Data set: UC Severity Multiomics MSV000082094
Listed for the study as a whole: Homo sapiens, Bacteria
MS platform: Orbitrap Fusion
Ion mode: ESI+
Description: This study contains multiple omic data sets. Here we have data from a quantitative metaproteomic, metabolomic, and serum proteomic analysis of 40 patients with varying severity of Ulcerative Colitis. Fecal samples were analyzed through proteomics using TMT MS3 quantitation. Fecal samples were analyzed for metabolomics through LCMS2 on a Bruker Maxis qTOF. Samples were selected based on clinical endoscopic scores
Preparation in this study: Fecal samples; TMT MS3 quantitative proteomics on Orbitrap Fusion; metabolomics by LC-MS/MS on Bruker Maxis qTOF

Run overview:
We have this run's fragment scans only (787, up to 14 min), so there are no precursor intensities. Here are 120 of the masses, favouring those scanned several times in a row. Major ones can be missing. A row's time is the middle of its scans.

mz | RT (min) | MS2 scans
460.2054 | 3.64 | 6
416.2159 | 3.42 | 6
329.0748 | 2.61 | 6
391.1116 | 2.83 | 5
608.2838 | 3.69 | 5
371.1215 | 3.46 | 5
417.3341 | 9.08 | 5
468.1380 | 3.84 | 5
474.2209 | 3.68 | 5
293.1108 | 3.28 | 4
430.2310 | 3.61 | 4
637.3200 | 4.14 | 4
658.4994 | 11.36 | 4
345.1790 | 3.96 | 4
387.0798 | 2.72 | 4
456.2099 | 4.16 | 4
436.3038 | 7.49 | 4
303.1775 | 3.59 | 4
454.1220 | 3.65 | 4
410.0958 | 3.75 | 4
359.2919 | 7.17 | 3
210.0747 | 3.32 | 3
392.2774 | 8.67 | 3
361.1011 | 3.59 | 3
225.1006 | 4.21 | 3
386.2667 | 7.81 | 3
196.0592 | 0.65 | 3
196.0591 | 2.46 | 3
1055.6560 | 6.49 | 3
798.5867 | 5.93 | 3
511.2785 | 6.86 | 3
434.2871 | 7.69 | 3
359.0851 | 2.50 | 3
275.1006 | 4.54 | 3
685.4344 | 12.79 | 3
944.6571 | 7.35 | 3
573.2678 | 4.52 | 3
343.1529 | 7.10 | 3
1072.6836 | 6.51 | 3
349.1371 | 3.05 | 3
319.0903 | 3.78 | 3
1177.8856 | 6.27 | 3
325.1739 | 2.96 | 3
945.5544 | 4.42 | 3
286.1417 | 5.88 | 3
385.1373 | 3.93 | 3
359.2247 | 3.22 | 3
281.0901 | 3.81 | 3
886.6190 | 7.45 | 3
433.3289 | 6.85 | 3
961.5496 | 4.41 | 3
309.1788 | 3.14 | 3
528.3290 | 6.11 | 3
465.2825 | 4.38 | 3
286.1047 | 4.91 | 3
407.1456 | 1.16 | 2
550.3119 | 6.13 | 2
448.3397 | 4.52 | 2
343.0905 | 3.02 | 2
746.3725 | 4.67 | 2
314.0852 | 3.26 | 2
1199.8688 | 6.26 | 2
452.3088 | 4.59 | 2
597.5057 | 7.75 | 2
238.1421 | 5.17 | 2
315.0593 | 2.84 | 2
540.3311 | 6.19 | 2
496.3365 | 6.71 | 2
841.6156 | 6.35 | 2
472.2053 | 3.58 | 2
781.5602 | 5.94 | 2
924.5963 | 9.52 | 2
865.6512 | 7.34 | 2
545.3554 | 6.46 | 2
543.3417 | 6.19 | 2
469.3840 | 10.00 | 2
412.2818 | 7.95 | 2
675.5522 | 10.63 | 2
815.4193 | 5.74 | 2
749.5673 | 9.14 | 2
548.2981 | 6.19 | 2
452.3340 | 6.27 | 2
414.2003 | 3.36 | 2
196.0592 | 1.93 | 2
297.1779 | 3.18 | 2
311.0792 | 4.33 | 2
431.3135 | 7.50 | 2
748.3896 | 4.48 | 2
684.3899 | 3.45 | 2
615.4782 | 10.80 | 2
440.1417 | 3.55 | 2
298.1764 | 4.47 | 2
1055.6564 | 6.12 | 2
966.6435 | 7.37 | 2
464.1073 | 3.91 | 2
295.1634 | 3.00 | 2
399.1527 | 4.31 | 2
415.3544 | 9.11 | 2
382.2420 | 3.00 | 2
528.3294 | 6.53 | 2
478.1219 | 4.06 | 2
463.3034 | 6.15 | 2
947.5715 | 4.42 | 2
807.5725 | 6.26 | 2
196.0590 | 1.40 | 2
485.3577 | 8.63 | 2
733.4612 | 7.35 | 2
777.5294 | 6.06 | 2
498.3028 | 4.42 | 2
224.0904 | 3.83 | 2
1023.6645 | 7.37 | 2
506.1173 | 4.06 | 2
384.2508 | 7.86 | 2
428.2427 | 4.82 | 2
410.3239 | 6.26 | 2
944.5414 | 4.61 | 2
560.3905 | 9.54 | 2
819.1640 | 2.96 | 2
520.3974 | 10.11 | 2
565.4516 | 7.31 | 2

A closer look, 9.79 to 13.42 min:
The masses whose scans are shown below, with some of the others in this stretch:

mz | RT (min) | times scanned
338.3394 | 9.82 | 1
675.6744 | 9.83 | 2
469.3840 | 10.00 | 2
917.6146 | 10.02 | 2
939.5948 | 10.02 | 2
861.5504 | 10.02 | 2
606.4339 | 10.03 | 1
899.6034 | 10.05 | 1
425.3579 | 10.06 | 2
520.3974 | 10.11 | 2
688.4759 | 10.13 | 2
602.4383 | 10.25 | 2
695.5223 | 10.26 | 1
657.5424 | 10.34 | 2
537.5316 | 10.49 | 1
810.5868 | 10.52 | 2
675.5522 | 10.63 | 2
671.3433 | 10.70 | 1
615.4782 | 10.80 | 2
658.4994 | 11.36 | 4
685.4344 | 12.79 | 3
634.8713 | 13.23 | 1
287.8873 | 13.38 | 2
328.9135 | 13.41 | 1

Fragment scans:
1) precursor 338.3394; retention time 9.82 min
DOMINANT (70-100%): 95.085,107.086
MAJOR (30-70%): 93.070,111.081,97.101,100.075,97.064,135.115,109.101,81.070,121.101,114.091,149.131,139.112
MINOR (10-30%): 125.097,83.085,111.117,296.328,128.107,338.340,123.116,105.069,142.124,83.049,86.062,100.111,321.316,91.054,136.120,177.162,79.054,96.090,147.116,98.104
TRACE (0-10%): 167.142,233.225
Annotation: Ion formula C22H44NO+; adduct and structure open.
Fragment ions:
  79.054: C6H7+
  81.070: C6H9+
  83.049: C5H7O+
  83.085: C6H11+
  91.054: C7H7+
  93.070: C7H9+
  95.085: C7H11+
  97.064: C6H9O+
  97.101: C7H13+
  100.075: C5H10NO+
  100.111: C6H14N+
  105.069: C8H9+
  107.086: C8H11+
  109.101: C8H13+
  111.081: C7H11O+
  111.117: C8H15+
  114.091: C6H12NO+
  121.101: C9H13+
  123.116: C9H15+
  128.107: C7H14NO+
  139.112: C9H15O+
  147.116: C11H15+
  149.131: C11H17+
  167.142: C11H19O+
  338.340: precursor

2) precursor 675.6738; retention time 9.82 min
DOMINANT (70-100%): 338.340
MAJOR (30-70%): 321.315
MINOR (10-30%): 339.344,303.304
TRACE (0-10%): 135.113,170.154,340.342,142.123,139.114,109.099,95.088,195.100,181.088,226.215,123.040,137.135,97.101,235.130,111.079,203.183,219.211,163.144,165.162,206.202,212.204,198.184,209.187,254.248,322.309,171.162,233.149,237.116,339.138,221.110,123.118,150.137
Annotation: Ion formula C44H87N2O2+; adduct and structure open.
Fragment ions:
  97.101: C7H13+
  111.079: C7H11O+
  135.113: C5H15N2O2+
  142.123: C8H16NO+
  170.154: C10H20NO+
  226.215: C14H28NO+
  303.304: C22H39+
  321.315: C22H41O+
  338.340: C22H44NO+

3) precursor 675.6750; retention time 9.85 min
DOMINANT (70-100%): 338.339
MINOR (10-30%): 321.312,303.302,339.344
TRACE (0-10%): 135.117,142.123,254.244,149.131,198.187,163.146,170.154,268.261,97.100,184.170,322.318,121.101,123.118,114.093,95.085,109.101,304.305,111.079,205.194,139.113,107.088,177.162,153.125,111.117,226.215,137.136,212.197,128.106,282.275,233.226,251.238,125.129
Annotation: The ion at 338.339 would be the monomer if this is a proton-bound dimer. Fragments with one fitting formula: 170.154 C10H20NO+, 121.101 C9H13+.

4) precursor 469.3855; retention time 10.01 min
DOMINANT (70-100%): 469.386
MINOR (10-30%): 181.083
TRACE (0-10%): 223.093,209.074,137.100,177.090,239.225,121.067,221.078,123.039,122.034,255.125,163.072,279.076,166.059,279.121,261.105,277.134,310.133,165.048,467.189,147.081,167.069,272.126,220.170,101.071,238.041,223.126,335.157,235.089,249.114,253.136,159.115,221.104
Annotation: Fragments with one fitting formula: 122.034 C5H4N3O+, 101.071 C4H9N2O+.

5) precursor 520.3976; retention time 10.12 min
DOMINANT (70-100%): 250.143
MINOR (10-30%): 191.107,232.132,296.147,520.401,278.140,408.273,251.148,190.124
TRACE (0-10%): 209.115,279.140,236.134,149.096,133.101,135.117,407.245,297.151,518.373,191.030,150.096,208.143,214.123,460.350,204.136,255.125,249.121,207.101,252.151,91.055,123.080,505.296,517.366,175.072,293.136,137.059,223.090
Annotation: Best ion formula, uncertain: C31H54NO5+. This scan alone may not settle the call.
Fragment ions:
  133.101: C10H13+
  135.117: C10H15+
  149.096: C10H13O+
  214.123: C14H16NO+
  232.132: C14H18NO2+
  250.143: C14H20NO3+
  296.147: C15H22NO5+
  408.273: C23H38NO5+
  520.401: precursor

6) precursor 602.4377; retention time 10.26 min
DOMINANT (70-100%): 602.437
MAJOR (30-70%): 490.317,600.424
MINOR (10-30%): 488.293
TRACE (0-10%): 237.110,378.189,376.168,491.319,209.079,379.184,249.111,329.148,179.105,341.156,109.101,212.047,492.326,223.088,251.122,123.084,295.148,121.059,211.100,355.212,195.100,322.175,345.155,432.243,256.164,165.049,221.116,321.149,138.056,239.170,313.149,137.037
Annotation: Best ion formula, uncertain: C36H60NO6+.

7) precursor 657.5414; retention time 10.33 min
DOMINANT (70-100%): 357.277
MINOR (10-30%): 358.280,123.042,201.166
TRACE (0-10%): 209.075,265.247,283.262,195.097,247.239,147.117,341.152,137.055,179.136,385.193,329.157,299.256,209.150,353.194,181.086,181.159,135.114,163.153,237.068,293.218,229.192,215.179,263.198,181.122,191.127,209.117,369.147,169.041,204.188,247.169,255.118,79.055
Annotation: Likely CCCCCCCCC=CCCCCCCCC(=O)OC1CCC2(C)C(CCC3C2CC(O)C2(C)C(C(C)CCC(=O)O)CCC32)C1 or a close isomer (C42H72O5, [M+H]+).
Structure candidates for C42H72O5 [M+H]+, most likely first:
  CCCCCCCCC=CCCCCCCCC(=O)OC1CCC2(C)C(CCC3C2CC(O)C2(C)C(C(C)CCC(=O)O)CCC32)C1 (0.17)
  CCCCCCCCC=CCCCCCCCC(=O)OC1CCC2(C)C(C1)CC(O)C1C2CCC2(C)C(C(C)CCC(=O)O)CCC12 (in silico) (0.06)
  CCCCCCCCC=CCCCCCCCC(=O)OC1CC2CC(O)CCC2(C)C2CCC3(C)C(C(C)CCC(=O)O)CCC3C12 (0.05)
  something else (0.72)
Fragment ions:
  79.055: C6H7+
  147.117: C11H15+
  181.086: C10H13O3+
  181.122: C11H17O2+
  191.127: C9H19O4+
  209.117: C12H17O3+
  215.179: C16H23+
  247.169: C16H23O2+
  283.262: C18H35O2+
  299.256: C18H35O3+
  357.277: C24H37O2+

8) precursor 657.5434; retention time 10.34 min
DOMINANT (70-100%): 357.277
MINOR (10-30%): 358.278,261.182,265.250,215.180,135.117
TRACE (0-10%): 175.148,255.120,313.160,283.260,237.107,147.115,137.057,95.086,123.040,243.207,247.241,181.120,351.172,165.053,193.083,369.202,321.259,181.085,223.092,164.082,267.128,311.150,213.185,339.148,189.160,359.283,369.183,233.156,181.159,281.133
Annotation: Tentatively CCCCCCCCC=CCCCCCCCC(=O)OC1CCC2(C)C(CCC3C2CC(O)C2(C)C(C(C)CCC(=O)O)CCC32)C1 or a related isomer (C42H72O5, [M+H]+). This scan alone may not settle the call.
Structure candidates for C42H72O5 [M+H]+, most likely first:
  CCCCCCCCC=CCCCCCCCC(=O)OC1CCC2(C)C(CCC3C2CC(O)C2(C)C(C(C)CCC(=O)O)CCC32)C1 (0.14)
  CCCCCCCCC=CCCCCCCCC(=O)OC1CCC2(C)C(C1)CC(O)C1C2CCC2(C)C(C(C)CCC(=O)O)CCC12 (in silico) (0.05)
  CCCCCCCCC=CCCCCCCCC(=O)OC1CC2CC(O)CCC2(C)C2CCC3(C)C(C(C)CCC(=O)O)CCC3C12 (0.04)
  something else (0.77)
Fragment ions:
  135.117: C10H15+
  175.148: C13H19+
  181.085: C10H13O3+
  213.185: C13H25O2+
  247.241: C18H31+
  357.277: C24H37O2+

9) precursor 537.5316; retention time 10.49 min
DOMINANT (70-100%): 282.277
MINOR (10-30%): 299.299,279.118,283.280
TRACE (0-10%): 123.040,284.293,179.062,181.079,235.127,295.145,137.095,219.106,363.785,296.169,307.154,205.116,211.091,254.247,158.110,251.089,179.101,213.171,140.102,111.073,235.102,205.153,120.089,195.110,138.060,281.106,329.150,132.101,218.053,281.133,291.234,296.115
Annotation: Best ion formula, uncertain: C34H69N2O2+.

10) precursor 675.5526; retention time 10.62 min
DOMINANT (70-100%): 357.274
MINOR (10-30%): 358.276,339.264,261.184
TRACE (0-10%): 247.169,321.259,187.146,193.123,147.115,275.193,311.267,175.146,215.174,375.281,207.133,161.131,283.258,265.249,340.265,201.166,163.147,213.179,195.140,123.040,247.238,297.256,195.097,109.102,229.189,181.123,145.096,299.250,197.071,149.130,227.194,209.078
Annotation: Best ion formula, uncertain: C42H75O6+. This scan alone may not settle the call. Much of the strong signal is not assigned to this ion.

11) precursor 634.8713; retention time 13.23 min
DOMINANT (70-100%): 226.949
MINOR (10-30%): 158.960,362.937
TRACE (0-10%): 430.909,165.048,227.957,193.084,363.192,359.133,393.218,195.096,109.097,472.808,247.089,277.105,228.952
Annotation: Reads as salt cluster ion.

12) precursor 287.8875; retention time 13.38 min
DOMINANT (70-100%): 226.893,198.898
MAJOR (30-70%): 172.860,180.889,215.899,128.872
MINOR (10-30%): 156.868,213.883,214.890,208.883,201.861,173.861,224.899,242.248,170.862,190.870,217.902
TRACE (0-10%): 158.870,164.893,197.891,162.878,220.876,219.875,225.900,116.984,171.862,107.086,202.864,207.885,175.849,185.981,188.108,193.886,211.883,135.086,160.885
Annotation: Reads as inorganic or metal-containing ion.

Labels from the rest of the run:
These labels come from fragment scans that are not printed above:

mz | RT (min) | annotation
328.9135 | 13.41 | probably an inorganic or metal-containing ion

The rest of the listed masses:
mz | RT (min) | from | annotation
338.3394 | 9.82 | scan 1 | C22H44NO+
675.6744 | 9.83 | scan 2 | C44H87N2O2+
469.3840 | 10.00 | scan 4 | not assigned
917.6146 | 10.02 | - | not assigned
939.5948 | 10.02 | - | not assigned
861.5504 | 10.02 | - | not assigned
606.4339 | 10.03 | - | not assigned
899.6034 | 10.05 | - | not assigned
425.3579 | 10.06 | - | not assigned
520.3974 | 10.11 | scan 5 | tentatively C31H54NO5+
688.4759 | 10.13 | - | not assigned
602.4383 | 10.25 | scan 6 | tentatively C36H60NO6+
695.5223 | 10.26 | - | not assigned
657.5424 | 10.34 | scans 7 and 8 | likely CCCCCCCCC=CCCCCCCCC(=O)OC1CCC2(C)C(CCC3C2CC(O)C2(C)C(C(C)CCC(=O)O)CCC32)C1 or an isomer, C42H72O5 [M+H]+
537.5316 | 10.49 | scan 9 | tentatively C34H69N2O2+
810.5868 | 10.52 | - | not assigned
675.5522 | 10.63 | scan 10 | tentatively C42H75O6+ (the spectrum may be mixed)
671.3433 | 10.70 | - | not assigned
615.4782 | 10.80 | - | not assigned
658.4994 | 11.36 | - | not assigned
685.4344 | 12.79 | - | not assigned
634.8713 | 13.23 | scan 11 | probably a salt cluster ion
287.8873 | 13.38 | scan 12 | probably an inorganic or metal-containing ion